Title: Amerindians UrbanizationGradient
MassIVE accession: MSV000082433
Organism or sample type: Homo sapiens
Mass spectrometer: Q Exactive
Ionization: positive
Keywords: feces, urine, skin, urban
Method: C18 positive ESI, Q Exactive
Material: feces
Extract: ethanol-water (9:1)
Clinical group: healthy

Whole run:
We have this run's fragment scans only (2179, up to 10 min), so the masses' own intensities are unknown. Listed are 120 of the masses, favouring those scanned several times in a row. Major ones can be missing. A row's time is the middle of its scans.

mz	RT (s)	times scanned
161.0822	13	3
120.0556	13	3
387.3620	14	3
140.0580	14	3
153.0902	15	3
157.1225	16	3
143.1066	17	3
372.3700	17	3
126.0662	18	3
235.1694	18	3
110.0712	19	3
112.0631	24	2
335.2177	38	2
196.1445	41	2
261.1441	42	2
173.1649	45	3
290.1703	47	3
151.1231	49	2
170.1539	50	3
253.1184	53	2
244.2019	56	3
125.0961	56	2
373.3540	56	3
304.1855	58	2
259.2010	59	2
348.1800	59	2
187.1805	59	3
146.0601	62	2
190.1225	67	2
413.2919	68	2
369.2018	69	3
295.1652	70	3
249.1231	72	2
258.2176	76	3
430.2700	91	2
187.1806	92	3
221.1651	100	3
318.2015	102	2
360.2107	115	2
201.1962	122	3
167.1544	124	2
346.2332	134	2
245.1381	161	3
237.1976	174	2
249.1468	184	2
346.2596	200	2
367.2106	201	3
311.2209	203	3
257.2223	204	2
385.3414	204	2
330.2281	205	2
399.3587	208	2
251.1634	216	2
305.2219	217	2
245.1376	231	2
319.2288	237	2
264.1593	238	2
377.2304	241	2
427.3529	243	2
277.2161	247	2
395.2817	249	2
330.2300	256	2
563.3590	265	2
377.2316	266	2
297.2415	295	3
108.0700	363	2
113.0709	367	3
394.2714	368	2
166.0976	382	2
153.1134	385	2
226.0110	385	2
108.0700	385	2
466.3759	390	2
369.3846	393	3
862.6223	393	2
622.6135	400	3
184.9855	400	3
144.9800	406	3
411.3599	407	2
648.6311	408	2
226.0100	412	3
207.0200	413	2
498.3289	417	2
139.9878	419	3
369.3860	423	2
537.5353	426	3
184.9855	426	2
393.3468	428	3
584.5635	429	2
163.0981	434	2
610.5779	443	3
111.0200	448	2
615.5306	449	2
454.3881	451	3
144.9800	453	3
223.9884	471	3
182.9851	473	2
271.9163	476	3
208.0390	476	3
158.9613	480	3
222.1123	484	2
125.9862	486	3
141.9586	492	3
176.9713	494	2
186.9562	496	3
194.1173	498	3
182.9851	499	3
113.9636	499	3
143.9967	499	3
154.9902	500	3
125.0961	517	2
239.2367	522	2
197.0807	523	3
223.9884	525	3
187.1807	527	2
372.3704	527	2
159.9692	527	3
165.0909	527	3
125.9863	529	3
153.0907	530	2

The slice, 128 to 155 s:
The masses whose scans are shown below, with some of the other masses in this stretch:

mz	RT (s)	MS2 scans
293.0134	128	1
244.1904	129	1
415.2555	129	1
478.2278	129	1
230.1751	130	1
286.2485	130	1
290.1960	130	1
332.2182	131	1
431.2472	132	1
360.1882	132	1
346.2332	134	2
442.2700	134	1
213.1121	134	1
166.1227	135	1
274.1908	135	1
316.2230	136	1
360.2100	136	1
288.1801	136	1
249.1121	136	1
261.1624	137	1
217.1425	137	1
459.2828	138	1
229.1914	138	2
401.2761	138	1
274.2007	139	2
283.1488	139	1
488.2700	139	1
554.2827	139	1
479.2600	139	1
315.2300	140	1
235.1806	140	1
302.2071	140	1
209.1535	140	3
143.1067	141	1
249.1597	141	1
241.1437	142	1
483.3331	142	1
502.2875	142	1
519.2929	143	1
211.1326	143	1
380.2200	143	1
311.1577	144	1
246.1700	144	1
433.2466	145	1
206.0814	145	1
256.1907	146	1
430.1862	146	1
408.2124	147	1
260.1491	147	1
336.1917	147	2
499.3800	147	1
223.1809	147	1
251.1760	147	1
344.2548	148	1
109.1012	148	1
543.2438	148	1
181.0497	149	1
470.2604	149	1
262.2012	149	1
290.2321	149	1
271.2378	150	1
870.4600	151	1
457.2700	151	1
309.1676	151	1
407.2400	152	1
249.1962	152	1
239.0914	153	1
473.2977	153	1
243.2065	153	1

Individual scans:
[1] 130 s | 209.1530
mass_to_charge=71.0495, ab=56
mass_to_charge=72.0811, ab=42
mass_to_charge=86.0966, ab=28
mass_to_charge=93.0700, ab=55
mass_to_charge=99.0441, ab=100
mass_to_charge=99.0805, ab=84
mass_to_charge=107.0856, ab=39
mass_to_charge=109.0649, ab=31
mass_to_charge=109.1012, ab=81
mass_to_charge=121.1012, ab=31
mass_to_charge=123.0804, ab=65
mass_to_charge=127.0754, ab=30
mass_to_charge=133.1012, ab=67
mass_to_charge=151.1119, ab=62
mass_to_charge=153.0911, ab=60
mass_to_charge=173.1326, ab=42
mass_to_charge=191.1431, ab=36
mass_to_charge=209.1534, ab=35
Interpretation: Precursor loses H2O to 191.1431, 2 H2O to 173.1326, C4H8 to 153.0911. By mass alone: 133.1012 C10H13+, 109.1012 C8H13+, 107.0856 C8H11+, 93.0700 C7H9+, 86.0966 C5H12N+, 72.0811 C4H10N+, 71.0495 C4H7O+. No formula scored well. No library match.

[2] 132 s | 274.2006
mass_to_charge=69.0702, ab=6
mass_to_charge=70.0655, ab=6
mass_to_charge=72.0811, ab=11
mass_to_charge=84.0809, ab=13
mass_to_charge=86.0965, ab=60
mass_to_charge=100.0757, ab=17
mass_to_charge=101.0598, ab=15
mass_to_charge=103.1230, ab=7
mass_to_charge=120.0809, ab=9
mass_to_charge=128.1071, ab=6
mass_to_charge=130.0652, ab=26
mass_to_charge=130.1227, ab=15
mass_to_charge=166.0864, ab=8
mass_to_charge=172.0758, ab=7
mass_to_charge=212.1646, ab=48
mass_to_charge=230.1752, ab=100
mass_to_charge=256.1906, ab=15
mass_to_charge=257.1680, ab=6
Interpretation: Tentative composition C14H28NO4+.
Assigned peaks: m/z 69.0702 C5H9+; m/z 70.0655 C4H8N+; m/z 72.0811 C4H10N+; m/z 84.0809 C5H10N+; m/z 86.0965 C5H12N+; m/z 100.0757 C5H10NO+; m/z 101.0598 C5H9O2+; m/z 120.0809 C8H10N+; m/z 128.1071 C7H14NO+; m/z 130.0652 C9H8N+; m/z 130.1227 C7H16NO+; m/z 212.1646 C12H22NO2+; m/z 230.1752 C12H24NO3+; m/z 256.1906 C14H26NO3+

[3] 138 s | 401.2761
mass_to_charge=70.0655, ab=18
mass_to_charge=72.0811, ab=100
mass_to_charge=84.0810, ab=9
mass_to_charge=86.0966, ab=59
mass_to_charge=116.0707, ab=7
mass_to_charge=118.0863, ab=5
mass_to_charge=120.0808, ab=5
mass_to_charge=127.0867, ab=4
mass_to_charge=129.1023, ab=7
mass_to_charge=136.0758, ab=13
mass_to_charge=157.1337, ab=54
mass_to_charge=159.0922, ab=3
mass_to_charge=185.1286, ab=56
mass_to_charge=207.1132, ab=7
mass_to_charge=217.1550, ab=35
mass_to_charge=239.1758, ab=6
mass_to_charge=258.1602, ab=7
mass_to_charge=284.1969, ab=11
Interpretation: Ion C19H37N4O5+, likely [M+H]+ of C19H36N4O5; structure open.
Ranked candidates for C19H36N4O5 [M+H]+: CCC(C)C(NC(=O)C(C)N)C(=O)NC(C(=O)NC(C(=O)O)C(C)C)C(C)C, p=0.29; CC(C)CC(NC(=O)C(C)N)C(=O)NC(C(=O)NC(C(=O)O)C(C)C)C(C)C (in silico), p=0.03; something else, p=0.68
Assigned peaks: m/z 70.0655 C4H8N+; m/z 72.0811 C4H10N+; m/z 84.0810 C5H10N+; m/z 86.0966 C5H12N+; m/z 116.0707 C5H10NO2+; m/z 118.0863 C5H12NO2+; m/z 120.0808 C8H10N+; m/z 127.0867 C6H11N2O+; m/z 129.1023 C6H13N2O+; m/z 136.0758 C8H10NO+; m/z 157.1337 C8H17N2O+; m/z 185.1286 C9H17N2O2+; m/z 207.1132 C11H15N2O2+; m/z 217.1550 C10H21N2O3+; m/z 239.1758 C13H23N2O2+; m/z 284.1969 C14H26N3O3+

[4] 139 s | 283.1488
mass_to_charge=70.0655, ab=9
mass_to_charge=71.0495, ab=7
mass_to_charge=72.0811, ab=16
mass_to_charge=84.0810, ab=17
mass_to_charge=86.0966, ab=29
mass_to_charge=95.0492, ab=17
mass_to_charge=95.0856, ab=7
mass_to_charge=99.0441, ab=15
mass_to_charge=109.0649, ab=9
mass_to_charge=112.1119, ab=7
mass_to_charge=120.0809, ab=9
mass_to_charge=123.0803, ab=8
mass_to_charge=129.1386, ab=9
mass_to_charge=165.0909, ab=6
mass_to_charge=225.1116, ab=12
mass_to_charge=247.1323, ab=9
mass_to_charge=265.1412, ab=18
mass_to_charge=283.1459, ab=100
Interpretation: Candidate ion formulas, none certain: C10H23N2O7+, score 0.76. The first would be C10H22N2O7 as [M+H]+. Under C10H23N2O7+: fragment formulas: 265.1412 C10H21N2O6+, 129.1386 C7H17N2+, 123.0803 C8H11O+, 120.0809 C8H10N+, 112.1119 C7H14N+, 109.0649 C7H9O+, 99.0441 C5H7O2+, 95.0856 C7H11+, 95.0492 C6H7O+, 86.0966 C5H12N+, 84.0810 C5H10N+, 72.0811 C4H10N+, 71.0495 C4H7O+, 70.0655 C4H8N+. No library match.

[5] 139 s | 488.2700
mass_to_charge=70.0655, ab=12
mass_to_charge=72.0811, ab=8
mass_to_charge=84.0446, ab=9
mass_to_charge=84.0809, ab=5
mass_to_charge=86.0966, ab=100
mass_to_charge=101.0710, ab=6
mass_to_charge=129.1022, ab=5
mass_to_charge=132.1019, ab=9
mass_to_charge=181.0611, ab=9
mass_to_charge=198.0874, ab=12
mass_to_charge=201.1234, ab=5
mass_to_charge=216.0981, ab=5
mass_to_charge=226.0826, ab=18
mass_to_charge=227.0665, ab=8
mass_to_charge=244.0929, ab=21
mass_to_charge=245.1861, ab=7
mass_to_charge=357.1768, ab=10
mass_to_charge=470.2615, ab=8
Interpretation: Ion C21H38N5O8+, likely [M+H]+ of C21H37N5O8; structure open.
Assigned peaks: m/z 70.0655 C4H8N+; m/z 72.0811 C4H10N+; m/z 84.0446 C4H6NO+; m/z 84.0809 C5H10N+; m/z 86.0966 C5H12N+; m/z 101.0710 C4H9N2O+; m/z 129.1022 C6H13N2O+; m/z 132.1019 C6H14NO2+; m/z 181.0611 C8H9N2O3+; m/z 198.0874 C8H12N3O3+; m/z 201.1234 C9H17N2O3+; m/z 216.0981 C8H14N3O4+; m/z 226.0826 C9H12N3O4+; m/z 227.0665 C9H11N2O5+; m/z 244.0929 C9H14N3O5+; m/z 245.1861 C12H25N2O3+; m/z 357.1768 C15H25N4O6+; m/z 470.2615 C21H36N5O7+

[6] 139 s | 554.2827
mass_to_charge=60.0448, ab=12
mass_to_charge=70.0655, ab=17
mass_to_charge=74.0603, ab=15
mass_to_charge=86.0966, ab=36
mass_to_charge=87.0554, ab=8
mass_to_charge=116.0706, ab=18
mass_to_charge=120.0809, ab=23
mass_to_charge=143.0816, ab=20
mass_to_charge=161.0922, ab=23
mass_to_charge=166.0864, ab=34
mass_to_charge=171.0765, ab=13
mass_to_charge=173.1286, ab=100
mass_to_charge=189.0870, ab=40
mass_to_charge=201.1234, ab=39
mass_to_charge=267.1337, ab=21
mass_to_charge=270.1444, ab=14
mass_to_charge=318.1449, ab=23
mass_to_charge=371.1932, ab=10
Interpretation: Ion C25H40N5O9+, likely [M+H]+ of C25H39N5O9; structure open. Class: Polypeptides.
Ranked candidates for C25H39N5O9 [M+H]+: CC(C)CC(NC(=O)C(N)CO)C(=O)NC(CO)C(=O)NC(C(=O)NC(Cc1ccccc1)C(=O)O)C(C)O (in silico), p=0.17; something else, p=0.83
Assigned peaks: m/z 60.0448 C2H6NO+; m/z 70.0655 C4H8N+; m/z 74.0603 C3H8NO+; m/z 86.0966 C5H12N+; m/z 87.0554 C3H7N2O+; m/z 116.0706 C5H10NO2+; m/z 120.0809 C8H10N+; m/z 143.0816 C6H11N2O2+; m/z 161.0922 C6H13N2O3+; m/z 166.0864 C9H12NO2+; m/z 171.0765 C7H11N2O3+; m/z 173.1286 C8H17N2O2+; m/z 189.0870 C7H13N2O4+; m/z 201.1234 C9H17N2O3+; m/z 267.1337 C13H19N2O4+; m/z 270.1444 C12H20N3O4+; m/z 318.1449 C16H20N3O4+; m/z 371.1932 C16H27N4O6+

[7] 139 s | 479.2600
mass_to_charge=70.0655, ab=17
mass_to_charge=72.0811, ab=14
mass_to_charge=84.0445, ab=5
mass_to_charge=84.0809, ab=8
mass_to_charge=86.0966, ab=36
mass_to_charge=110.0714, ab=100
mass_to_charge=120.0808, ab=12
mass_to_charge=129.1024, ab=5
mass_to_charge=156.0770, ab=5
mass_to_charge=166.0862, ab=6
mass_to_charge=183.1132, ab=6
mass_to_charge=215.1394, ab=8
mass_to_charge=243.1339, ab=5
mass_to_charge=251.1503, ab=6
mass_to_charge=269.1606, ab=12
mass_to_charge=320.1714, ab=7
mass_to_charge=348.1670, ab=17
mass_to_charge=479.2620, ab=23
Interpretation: Ion formula C22H35N6O6+; adduct and structure open. Class: Polypeptides.
Assigned peaks: m/z 70.0655 C4H8N+; m/z 72.0811 C4H10N+; m/z 84.0445 C4H6NO+; m/z 84.0809 C5H10N+; m/z 86.0966 C5H12N+; m/z 110.0714 C5H8N3+; m/z 120.0808 C8H10N+; m/z 129.1024 C6H13N2O+; m/z 156.0770 C6H10N3O2+; m/z 166.0862 C9H12NO2+; m/z 183.1132 C9H15N2O2+; m/z 215.1394 C10H19N2O3+; m/z 243.1339 C11H19N2O4+; m/z 269.1606 C12H21N4O3+; m/z 320.1714 C15H22N5O3+; m/z 348.1670 C16H22N5O4+; m/z 479.2620 C22H35N6O6+ (precursor)

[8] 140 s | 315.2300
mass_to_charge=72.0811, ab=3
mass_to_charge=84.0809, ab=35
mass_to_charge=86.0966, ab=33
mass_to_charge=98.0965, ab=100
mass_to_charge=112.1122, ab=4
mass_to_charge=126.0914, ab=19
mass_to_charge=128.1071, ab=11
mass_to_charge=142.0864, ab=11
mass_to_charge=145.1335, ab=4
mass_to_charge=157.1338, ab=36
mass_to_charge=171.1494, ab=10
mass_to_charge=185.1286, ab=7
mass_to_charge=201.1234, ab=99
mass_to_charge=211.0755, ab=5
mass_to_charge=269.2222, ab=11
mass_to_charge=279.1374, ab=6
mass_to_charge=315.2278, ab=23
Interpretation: Ion formula C16H31N2O4+; adduct and structure open. Class: Carboxylic acids and derivatives.
Assigned peaks: m/z 84.0809 C5H10N+; m/z 86.0966 C5H12N+; m/z 98.0965 C6H12N+; m/z 112.1122 C7H14N+; m/z 126.0914 C7H12NO+; m/z 128.1071 C7H14NO+; m/z 142.0864 C7H12NO2+; m/z 145.1335 C7H17N2O+; m/z 157.1338 C8H17N2O+; m/z 171.1494 C9H19N2O+; m/z 185.1286 C9H17N2O2+; m/z 201.1234 C9H17N2O3+; m/z 269.2222 C15H29N2O2+; m/z 315.2278 C16H31N2O4+ (precursor)

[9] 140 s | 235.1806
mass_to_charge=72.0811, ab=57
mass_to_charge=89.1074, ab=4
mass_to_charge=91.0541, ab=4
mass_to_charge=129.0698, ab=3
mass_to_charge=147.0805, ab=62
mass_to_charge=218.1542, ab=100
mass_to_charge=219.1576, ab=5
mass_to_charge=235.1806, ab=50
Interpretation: Ion formula C14H23N2O+; adduct and structure open.
Assigned peaks: m/z 72.0811 C4H10N+; m/z 89.1074 C4H13N2+; m/z 91.0541 C7H7+; m/z 147.0805 C10H11O+; m/z 218.1542 C14H20NO+; m/z 235.1806 C14H23N2O+ (precursor)

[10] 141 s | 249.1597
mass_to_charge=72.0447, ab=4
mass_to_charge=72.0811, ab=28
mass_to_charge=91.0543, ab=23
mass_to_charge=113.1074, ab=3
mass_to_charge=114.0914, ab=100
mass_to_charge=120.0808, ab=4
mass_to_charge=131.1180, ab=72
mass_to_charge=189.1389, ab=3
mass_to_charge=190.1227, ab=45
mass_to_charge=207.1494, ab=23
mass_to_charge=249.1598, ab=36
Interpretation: Ion formula C14H21N2O2+; adduct and structure open. Class: Benzene and substituted derivatives.
Assigned peaks: m/z 72.0811 C4H10N+; m/z 91.0543 C7H7+; m/z 114.0914 C6H12NO+; m/z 131.1180 C6H15N2O+; m/z 190.1227 C12H16NO+; m/z 207.1494 C12H19N2O+; m/z 249.1598 C14H21N2O2+ (precursor)

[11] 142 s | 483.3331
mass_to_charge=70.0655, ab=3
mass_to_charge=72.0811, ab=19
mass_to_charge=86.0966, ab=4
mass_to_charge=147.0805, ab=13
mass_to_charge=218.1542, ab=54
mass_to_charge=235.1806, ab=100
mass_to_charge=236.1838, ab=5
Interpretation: By mass alone: 72.0811 C4H10N+. Candidate ion formulas, none certain: C28H43N4O3+, score 0.16. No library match.

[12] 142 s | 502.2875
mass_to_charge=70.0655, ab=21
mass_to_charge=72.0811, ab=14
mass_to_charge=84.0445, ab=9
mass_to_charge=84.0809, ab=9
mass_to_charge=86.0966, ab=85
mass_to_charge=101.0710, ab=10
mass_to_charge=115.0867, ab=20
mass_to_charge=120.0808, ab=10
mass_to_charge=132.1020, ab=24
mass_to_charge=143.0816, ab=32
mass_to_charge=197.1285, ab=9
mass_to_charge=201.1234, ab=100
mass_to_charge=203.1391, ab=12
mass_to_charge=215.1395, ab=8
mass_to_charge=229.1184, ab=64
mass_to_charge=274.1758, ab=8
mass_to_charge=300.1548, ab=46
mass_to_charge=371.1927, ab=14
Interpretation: Ion C22H40N5O8+, likely [M+H]+ of C22H39N5O8; structure open.
Assigned peaks: m/z 70.0655 C4H8N+; m/z 72.0811 C4H10N+; m/z 84.0445 C4H6NO+; m/z 84.0809 C5H10N+; m/z 86.0966 C5H12N+; m/z 101.0710 C4H9N2O+; m/z 115.0867 C5H11N2O+; m/z 120.0808 C8H10N+; m/z 132.1020 C6H14NO2+; m/z 143.0816 C6H11N2O2+; m/z 197.1285 C10H17N2O2+; m/z 201.1234 C9H17N2O3+; m/z 203.1391 C9H19N2O3+; m/z 215.1395 C10H19N2O3+; m/z 229.1184 C10H17N2O4+; m/z 274.1758 C12H24N3O4+; m/z 300.1548 C13H22N3O5+; m/z 371.1927 C16H27N4O6+

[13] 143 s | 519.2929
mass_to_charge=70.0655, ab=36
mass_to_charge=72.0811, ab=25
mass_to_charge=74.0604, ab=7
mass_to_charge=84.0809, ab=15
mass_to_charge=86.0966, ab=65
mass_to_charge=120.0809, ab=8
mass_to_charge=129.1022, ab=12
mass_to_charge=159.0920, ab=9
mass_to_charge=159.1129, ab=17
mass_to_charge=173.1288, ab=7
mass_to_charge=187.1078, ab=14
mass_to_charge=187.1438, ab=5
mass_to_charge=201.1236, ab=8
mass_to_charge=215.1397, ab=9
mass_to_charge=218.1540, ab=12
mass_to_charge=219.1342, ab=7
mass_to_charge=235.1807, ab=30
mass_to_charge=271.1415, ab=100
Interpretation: Ion C28H40N4NaO4+, likely [2M+Na]+ of C14H20N2O2; structure open. Class: Benzene and substituted derivatives. Another ion of the same compound would help confirm this.
Assigned peaks: m/z 70.0655 C4H8N+; m/z 72.0811 C4H10N+; m/z 74.0604 C3H8NO+; m/z 84.0809 C5H10N+; m/z 86.0966 C5H12N+; m/z 120.0809 C8H10N+; m/z 129.1022 C6H13N2O+; m/z 159.0920 C10H11N2+; m/z 159.1129 C7H15N2O2+; m/z 173.1288 C8H17N2O2+; m/z 187.1078 C8H15N2O3+; m/z 187.1438 C9H19N2O2+; m/z 201.1236 C9H17N2O3+; m/z 218.1540 C14H20NO+; m/z 219.1342 C9H19N2O4+; m/z 235.1807 C14H23N2O+

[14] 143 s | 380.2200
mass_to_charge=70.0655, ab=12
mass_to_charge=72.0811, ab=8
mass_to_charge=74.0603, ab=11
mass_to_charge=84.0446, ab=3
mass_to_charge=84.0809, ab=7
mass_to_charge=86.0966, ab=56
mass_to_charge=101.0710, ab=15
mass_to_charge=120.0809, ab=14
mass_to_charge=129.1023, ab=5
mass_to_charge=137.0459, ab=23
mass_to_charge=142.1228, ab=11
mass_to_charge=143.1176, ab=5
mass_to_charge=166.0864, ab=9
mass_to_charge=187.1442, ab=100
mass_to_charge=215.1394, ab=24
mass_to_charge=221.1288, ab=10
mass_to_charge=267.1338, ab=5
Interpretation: Ion C19H30N3O5+, likely [M+H]+ of C19H29N3O5; structure open.
Ranked candidates for C19H29N3O5 [M+H]+: Thr-Ile-Phe, CCC(C)C(NC(=O)C(N)C(C)O)C(=O)NC(Cc1ccccc1)C(=O)O, p=0.44; Thr-Leu-Phe, CC(C)CC(NC(=O)C(N)C(C)O)C(=O)NC(Cc1ccccc1)C(=O)O, p=0.07; something else, p=0.49
Assigned peaks: m/z 70.0655 C4H8N+; m/z 72.0811 C4H10N+; m/z 74.0603 C3H8NO+; m/z 84.0809 C5H10N+; m/z 86.0966 C5H12N+; m/z 101.0710 C4H9N2O+; m/z 120.0809 C8H10N+; m/z 129.1023 C6H13N2O+; m/z 142.1228 C8H16NO+; m/z 143.1176 C7H15N2O+; m/z 166.0864 C9H12NO2+; m/z 187.1442 C9H19N2O2+; m/z 215.1394 C10H19N2O3+; m/z 221.1288 C12H17N2O2+; m/z 267.1338 C13H19N2O4+

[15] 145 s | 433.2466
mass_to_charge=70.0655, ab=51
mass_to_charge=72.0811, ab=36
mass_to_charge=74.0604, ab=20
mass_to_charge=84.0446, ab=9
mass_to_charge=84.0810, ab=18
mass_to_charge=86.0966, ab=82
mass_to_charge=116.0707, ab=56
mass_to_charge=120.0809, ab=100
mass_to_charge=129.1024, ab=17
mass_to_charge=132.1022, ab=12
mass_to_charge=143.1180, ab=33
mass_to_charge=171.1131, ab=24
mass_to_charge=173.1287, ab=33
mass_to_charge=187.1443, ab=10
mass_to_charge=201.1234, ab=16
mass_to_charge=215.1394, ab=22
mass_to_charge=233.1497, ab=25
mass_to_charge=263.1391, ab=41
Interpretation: Ion C22H33N4O5+, likely [M+H]+ of C22H32N4O5; structure open. Class: Polypeptides.
Ranked candidates for C22H32N4O5 [M+H]+: CC(N)C(=O)NC(C(=O)NC(Cc1ccccc1)C(=O)N1CCCC1C(=O)O)C(C)C (in silico), p=0.14; something else, p=0.86
Assigned peaks: m/z 70.0655 C4H8N+; m/z 72.0811 C4H10N+; m/z 74.0604 C3H8NO+; m/z 84.0446 C4H6NO+; m/z 84.0810 C5H10N+; m/z 86.0966 C5H12N+; m/z 116.0707 C5H10NO2+; m/z 120.0809 C8H10N+; m/z 129.1024 C6H13N2O+; m/z 132.1022 C6H14NO2+; m/z 143.1180 C7H15N2O+; m/z 171.1131 C8H15N2O2+; m/z 173.1287 C8H17N2O2+; m/z 187.1443 C9H19N2O2+; m/z 201.1234 C9H17N2O3+; m/z 215.1394 C10H19N2O3+; m/z 233.1497 C10H21N2O4+; m/z 263.1391 C14H19N2O3+

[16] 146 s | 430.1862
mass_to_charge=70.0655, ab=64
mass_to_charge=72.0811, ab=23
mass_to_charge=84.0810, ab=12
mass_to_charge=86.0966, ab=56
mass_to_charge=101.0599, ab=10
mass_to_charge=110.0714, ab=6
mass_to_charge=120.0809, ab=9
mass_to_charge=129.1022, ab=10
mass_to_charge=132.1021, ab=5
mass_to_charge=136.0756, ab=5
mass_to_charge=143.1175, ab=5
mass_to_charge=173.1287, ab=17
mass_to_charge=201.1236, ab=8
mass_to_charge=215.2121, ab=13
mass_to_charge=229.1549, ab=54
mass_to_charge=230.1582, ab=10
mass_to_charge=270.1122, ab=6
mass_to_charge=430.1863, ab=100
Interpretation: By mass alone: 120.0809 C8H10N+, 86.0966 C5H12N+, 84.0810 C5H10N+, 72.0811 C4H10N+, 70.0655 C4H8N+. No formula scored well. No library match.

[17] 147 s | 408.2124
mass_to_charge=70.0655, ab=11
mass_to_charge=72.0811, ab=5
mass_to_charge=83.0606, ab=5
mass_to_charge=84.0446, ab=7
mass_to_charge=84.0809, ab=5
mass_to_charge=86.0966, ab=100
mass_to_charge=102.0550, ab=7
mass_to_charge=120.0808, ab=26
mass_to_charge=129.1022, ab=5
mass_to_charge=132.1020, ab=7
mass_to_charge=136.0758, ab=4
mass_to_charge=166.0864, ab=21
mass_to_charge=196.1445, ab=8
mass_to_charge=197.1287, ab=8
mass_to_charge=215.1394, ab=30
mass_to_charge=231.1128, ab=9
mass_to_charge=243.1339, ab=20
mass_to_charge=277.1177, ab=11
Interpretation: [M+H]+ of C20H29N3O6; a weak lead is Ile-Glu-Phe, CCC(C)C(N)C(=O)NC(CCC(=O)O)C(=O)NC(Cc1ccccc1)C(=O)O or something close to it.
Ranked candidates for C20H29N3O6 [M+H]+: Ile-Glu-Phe, CCC(C)C(N)C(=O)NC(CCC(=O)O)C(=O)NC(Cc1ccccc1)C(=O)O, p=0.34; Leu-Glu-Phe, CC(C)CC(N)C(=O)NC(CCC(=O)O)C(=O)NC(Cc1ccccc1)C(=O)O, p=0.09; Glu-Ile-Phe, CCC(C)C(NC(=O)C(N)CCC(=O)O)C(=O)NC(Cc1ccccc1)C(=O)O, p=0.04; something else, p=0.53
Assigned peaks: m/z 70.0655 C4H8N+; m/z 72.0811 C4H10N+; m/z 83.0606 C4H7N2+; m/z 84.0446 C4H6NO+; m/z 84.0809 C5H10N+; m/z 86.0966 C5H12N+; m/z 102.0550 C4H8NO2+; m/z 120.0808 C8H10N+; m/z 129.1022 C6H13N2O+; m/z 132.1020 C6H14NO2+; m/z 136.0758 C8H10NO+; m/z 166.0864 C9H12NO2+; m/z 196.1445 C10H18N3O+; m/z 197.1287 C10H17N2O2+; m/z 215.1394 C10H19N2O3+; m/z 231.1128 C13H15N2O2+; m/z 243.1339 C11H19N2O4+; m/z 277.1177 C14H17N2O4+

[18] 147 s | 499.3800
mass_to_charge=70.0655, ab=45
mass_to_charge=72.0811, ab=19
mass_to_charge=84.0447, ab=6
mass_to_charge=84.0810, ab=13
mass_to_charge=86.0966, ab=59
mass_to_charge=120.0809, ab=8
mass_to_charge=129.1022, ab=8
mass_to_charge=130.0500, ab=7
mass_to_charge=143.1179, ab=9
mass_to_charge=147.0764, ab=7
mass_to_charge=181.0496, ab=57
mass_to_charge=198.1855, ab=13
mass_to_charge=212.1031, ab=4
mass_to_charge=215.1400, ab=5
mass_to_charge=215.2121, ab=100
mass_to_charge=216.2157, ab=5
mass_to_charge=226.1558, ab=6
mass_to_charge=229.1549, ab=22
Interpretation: By mass alone: 147.0764 C5H11N2O3+, 130.0500 C5H8NO3+, 120.0809 C8H10N+, 86.0966 C5H12N+, 84.0810 C5H10N+, 84.0447 C4H6NO+, 72.0811 C4H10N+, 70.0655 C4H8N+. No formula scored well. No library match.

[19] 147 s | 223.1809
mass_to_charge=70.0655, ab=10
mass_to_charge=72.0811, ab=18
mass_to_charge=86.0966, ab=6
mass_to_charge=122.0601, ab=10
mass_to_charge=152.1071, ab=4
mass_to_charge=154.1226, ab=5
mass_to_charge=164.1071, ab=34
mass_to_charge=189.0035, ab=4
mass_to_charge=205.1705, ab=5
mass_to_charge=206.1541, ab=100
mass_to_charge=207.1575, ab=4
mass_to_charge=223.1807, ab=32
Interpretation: Ion C13H23N2O+, likely [M+H]+ of C13H22N2O; structure open.
Assigned peaks: m/z 70.0655 C4H8N+; m/z 72.0811 C4H10N+; m/z 86.0966 C5H12N+; m/z 122.0601 C7H8NO+; m/z 152.1071 C9H14NO+; m/z 154.1226 C9H16NO+; m/z 164.1071 C10H14NO+; m/z 205.1705 C13H21N2+; m/z 206.1541 C13H20NO+; m/z 223.1807 C13H23N2O+ (precursor)

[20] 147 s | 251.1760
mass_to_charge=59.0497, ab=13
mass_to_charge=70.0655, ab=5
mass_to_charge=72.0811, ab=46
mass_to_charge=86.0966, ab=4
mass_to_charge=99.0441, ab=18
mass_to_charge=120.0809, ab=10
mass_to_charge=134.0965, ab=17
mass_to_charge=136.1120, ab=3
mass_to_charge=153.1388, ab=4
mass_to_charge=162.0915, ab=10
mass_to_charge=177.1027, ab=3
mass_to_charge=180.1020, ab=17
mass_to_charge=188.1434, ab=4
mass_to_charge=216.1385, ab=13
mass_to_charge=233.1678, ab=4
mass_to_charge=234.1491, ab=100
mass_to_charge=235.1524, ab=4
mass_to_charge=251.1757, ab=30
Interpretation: Ion C14H23N2O2+, likely [M+H]+ of C14H22N2O2; structure open.
Assigned peaks: m/z 59.0497 C3H7O+; m/z 70.0655 C4H8N+; m/z 72.0811 C4H10N+; m/z 86.0966 C5H12N+; m/z 99.0441 C5H7O2+; m/z 120.0809 C8H10N+; m/z 134.0965 C9H12N+; m/z 162.0915 C10H12NO+; m/z 180.1020 C10H14NO2+; m/z 216.1385 C14H18NO+; m/z 234.1491 C14H20NO2+; m/z 251.1757 C14H23N2O2+ (precursor)

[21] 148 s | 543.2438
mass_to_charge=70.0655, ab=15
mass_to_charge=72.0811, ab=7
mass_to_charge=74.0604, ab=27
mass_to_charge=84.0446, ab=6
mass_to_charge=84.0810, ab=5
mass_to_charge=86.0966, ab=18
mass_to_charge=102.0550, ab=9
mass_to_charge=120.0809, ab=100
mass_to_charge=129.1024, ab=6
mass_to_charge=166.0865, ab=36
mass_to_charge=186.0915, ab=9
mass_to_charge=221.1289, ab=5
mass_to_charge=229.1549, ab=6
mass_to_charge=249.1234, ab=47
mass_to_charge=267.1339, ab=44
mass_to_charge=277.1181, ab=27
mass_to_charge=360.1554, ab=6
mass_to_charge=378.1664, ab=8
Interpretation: Ion C27H35N4O8+, likely [M+H]+ of C27H34N4O8; structure open.
Ranked candidates for C27H34N4O8 [M+H]+: CC(O)C(NC(=O)C(CCC(=O)O)NC(=O)C(N)Cc1ccccc1)C(=O)NC(Cc1ccccc1)C(=O)O (in silico), p=0.16; something else, p=0.84
Assigned peaks: m/z 70.0655 C4H8N+; m/z 72.0811 C4H10N+; m/z 74.0604 C3H8NO+; m/z 84.0446 C4H6NO+; m/z 84.0810 C5H10N+; m/z 86.0966 C5H12N+; m/z 102.0550 C4H8NO2+; m/z 120.0809 C8H10N+; m/z 129.1024 C6H13N2O+; m/z 166.0865 C9H12NO2+; m/z 186.0915 C12H12NO+; m/z 221.1289 C12H17N2O2+; m/z 229.1549 C11H21N2O3+; m/z 249.1234 C13H17N2O3+; m/z 267.1339 C13H19N2O4+; m/z 277.1181 C14H17N2O4+; m/z 360.1554 C18H22N3O5+; m/z 378.1664 C18H24N3O6+

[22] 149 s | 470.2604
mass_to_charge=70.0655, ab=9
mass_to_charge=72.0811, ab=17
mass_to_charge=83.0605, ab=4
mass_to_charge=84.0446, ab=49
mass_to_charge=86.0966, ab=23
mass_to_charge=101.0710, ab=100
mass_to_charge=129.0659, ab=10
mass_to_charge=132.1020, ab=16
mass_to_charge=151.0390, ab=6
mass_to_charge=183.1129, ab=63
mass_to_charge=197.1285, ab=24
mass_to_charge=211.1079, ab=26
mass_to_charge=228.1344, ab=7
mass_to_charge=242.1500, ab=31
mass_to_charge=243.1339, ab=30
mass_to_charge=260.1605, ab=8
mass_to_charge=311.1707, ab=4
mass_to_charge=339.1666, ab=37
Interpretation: Ion C21H36N5O7+, likely [M+H]+ of C21H35N5O7; structure open.
Assigned peaks: m/z 70.0655 C4H8N+; m/z 72.0811 C4H10N+; m/z 83.0605 C4H7N2+; m/z 84.0446 C4H6NO+; m/z 86.0966 C5H12N+; m/z 101.0710 C4H9N2O+; m/z 129.0659 C5H9N2O2+; m/z 132.1020 C6H14NO2+; m/z 151.0390 C8H7O3+; m/z 183.1129 C9H15N2O2+; m/z 197.1285 C10H17N2O2+; m/z 211.1079 C10H15N2O3+; m/z 228.1344 C10H18N3O3+; m/z 242.1500 C11H20N3O3+; m/z 243.1339 C11H19N2O4+; m/z 260.1605 C11H22N3O4+; m/z 311.1707 C14H23N4O4+; m/z 339.1666 C15H23N4O5+

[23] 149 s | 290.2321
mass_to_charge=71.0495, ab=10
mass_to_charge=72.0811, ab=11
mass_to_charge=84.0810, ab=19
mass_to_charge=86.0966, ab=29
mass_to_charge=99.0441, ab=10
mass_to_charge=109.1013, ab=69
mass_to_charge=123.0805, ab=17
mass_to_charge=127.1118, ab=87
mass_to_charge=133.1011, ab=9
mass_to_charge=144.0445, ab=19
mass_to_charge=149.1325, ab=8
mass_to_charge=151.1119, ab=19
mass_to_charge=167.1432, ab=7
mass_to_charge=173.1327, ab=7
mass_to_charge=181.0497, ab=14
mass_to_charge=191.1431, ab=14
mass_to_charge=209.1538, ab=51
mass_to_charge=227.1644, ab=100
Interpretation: Ion formula C15H32NO4+; adduct and structure open.
Assigned peaks: m/z 71.0495 C4H7O+; m/z 99.0441 C5H7O2+; m/z 109.1013 C8H13+; m/z 123.0805 C8H11O+; m/z 127.1118 C8H15O+; m/z 133.1011 C10H13+; m/z 149.1325 C11H17+; m/z 151.1119 C10H15O+; m/z 173.1327 C13H17+; m/z 191.1431 C13H19O+; m/z 209.1538 C13H21O2+; m/z 227.1644 C13H23O3+

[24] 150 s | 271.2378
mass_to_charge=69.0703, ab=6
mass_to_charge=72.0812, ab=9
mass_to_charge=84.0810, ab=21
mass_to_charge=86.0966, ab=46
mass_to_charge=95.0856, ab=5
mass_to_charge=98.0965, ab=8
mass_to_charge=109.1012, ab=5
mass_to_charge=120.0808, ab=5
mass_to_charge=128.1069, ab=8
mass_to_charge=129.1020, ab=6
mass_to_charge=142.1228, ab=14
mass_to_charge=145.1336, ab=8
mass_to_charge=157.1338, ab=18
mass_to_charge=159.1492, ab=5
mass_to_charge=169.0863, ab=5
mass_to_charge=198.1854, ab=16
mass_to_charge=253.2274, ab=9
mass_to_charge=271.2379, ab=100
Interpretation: Formula only (level 4): C15H30N2O2, [M+H]+.
Assigned peaks: m/z 69.0703 C5H9+; m/z 72.0812 C4H10N+; m/z 84.0810 C5H10N+; m/z 86.0966 C5H12N+; m/z 95.0856 C7H11+; m/z 98.0965 C6H12N+; m/z 109.1012 C8H13+; m/z 120.0808 C8H10N+; m/z 128.1069 C7H14NO+; m/z 129.1020 C6H13N2O+; m/z 142.1228 C8H16NO+; m/z 145.1336 C7H17N2O+; m/z 157.1338 C8H17N2O+; m/z 159.1492 C8H19N2O+; m/z 198.1854 C12H24NO+; m/z 253.2274 C15H29N2O+; m/z 271.2379 C15H31N2O2+ (precursor)

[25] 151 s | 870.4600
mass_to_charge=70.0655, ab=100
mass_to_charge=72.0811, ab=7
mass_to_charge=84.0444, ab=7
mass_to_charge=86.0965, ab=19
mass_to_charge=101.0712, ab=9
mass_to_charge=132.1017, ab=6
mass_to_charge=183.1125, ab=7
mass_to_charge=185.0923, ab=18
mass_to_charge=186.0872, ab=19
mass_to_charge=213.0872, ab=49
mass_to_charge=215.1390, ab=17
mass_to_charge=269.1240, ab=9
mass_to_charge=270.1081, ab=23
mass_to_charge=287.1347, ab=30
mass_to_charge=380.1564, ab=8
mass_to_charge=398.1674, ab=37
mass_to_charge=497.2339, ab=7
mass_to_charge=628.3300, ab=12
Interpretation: Ion C38H64N9O14+, likely [M+H]+ of C38H63N9O14; structure open.
Assigned peaks: m/z 70.0655 C4H8N+; m/z 72.0811 C4H10N+; m/z 84.0444 C4H6NO+; m/z 86.0965 C5H12N+; m/z 101.0712 C4H9N2O+; m/z 132.1017 C6H14NO2+; m/z 183.1125 C9H15N2O2+; m/z 185.0923 C8H13N2O3+; m/z 186.0872 C7H12N3O3+; m/z 213.0872 C9H13N2O4+; m/z 215.1390 C10H19N2O3+; m/z 270.1081 C11H16N3O5+

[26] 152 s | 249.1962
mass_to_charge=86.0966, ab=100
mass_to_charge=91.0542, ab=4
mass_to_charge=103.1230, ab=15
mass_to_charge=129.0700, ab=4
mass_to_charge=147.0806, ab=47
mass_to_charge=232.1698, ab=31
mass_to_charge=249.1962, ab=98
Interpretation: [M+H]+ of C15H24N2O, probably N-(5-aminopentyl)-4-phenylbutanamide, NCCCCCNC(=O)CCCc1ccccc1.
Ranked candidates for C15H24N2O [M+H]+: N-(5-aminopentyl)-4-phenylbutanamide, NCCCCCNC(=O)CCCc1ccccc1, p=0.82; something else, p=0.18
Assigned peaks: m/z 86.0966 C5H12N+; m/z 91.0542 C7H7+ benzyl/tropylium; m/z 103.1230 C5H15N2+; m/z 147.0806 C10H11O+; m/z 232.1698 C15H22NO+; m/z 249.1962 C15H25N2O+ (precursor)

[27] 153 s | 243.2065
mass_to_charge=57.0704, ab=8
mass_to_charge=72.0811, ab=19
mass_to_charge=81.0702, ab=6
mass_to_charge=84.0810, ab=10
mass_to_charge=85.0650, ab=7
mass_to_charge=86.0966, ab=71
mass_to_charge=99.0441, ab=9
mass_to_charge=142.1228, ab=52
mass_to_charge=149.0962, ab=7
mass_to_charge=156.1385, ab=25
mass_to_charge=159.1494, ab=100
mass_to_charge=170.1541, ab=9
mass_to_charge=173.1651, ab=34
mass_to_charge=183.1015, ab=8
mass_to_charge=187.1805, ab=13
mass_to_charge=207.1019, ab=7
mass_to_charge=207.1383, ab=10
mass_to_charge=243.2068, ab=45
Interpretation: Ion C13H27N2O2+, likely [M+H]+ of C13H26N2O2; structure open.
Ranked candidates for C13H26N2O2 [M+H]+: N-[4-(butanoylamino)butyl]-3-methylbutanamide, CCCC(=O)NCCCCNC(=O)CC(C)C, p=0.28; CCCCC(=O)NCCCCNC(=O)CCC (in silico), p=0.03; something else, p=0.69
Assigned peaks: m/z 57.0704 C4H9+; m/z 72.0811 C4H10N+; m/z 81.0702 C6H9+; m/z 84.0810 C5H10N+; m/z 85.0650 C5H9O+; m/z 86.0966 C5H12N+; m/z 99.0441 C5H7O2+; m/z 142.1228 C8H16NO+; m/z 156.1385 C9H18NO+; m/z 159.1494 C8H19N2O+; m/z 170.1541 C10H20NO+; m/z 173.1651 C9H21N2O+; m/z 187.1805 C10H23N2O+; m/z 243.2068 C13H27N2O2+ (precursor)

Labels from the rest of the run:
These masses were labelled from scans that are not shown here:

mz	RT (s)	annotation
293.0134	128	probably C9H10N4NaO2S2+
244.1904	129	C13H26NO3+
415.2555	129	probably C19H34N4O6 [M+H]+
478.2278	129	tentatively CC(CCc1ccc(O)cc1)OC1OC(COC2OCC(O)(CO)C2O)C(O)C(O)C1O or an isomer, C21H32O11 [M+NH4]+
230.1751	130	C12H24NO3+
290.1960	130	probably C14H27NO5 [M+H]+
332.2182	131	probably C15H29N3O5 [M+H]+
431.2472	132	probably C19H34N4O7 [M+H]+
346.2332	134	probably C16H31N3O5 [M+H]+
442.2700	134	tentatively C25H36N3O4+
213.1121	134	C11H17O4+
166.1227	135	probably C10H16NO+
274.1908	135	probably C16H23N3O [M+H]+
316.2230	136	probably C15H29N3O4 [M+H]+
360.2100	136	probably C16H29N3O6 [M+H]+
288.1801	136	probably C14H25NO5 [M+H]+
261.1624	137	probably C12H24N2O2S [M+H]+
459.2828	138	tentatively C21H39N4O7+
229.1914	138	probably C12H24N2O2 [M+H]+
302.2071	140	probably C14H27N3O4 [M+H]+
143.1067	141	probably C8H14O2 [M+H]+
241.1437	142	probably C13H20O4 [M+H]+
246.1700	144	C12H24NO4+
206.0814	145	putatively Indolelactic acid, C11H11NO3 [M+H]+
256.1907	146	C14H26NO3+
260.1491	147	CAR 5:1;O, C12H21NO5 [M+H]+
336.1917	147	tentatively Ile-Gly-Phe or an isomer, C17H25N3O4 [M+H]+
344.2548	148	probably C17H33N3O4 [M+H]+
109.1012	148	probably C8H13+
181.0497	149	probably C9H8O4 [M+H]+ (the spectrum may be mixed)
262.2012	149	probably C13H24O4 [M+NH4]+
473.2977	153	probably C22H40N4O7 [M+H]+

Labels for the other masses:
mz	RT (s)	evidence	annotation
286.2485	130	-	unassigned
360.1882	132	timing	probably [M+2Na-H]+ of the molecule that gives 316.2230 (C15H29N3O4)
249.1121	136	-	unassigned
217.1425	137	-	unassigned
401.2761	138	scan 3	probably C19H36N4O5 [M+H]+
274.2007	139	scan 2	tentatively C14H28NO4+
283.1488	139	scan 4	unassigned
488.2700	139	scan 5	probably C21H37N5O8 [M+H]+
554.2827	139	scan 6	probably C25H39N5O9 [M+H]+
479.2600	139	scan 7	C22H35N6O6+
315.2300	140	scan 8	C16H31N2O4+
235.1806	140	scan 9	C14H23N2O+
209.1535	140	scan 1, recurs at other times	unassigned (perhaps background, or a peak's tail)
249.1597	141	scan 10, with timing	probably [M+H]+ of the molecule that gives 519.2929 (C14H20N2O2)
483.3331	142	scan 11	unassigned
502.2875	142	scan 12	probably C22H39N5O8 [M+H]+
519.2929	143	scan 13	probably C14H20N2O2 [2M+Na]+
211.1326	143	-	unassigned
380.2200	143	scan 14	probably C19H29N3O5 [M+H]+
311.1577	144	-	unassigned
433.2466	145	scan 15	probably C22H32N4O5 [M+H]+
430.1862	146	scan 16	unassigned
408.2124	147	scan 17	tentatively Ile-Glu-Phe or an isomer, C20H29N3O6 [M+H]+
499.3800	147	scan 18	unassigned
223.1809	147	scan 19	probably C13H22N2O [M+H]+
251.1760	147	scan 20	probably C14H22N2O2 [M+H]+
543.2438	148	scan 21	probably C27H34N4O8 [M+H]+
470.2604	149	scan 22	probably C21H35N5O7 [M+H]+
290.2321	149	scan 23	C15H32NO4+
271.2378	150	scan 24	probably C15H30N2O2 [M+H]+
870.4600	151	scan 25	probably C38H63N9O14 [M+H]+
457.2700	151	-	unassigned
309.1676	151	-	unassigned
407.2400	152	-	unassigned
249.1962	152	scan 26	likely N-(5-aminopentyl)-4-phenylbutanamide, C15H24N2O [M+H]+
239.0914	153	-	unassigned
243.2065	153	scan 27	probably C13H26N2O2 [M+H]+

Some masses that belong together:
- At 136 s, 2 masses probably come from one molecule, C15H29N3O4: 316.2230 [M+H]+ and 360.1882 [M+2Na-H]+.
- At 143 s, 2 masses probably come from one molecule, C14H20N2O2: 519.2929 [2M+Na]+ and 249.1597 [M+H]+.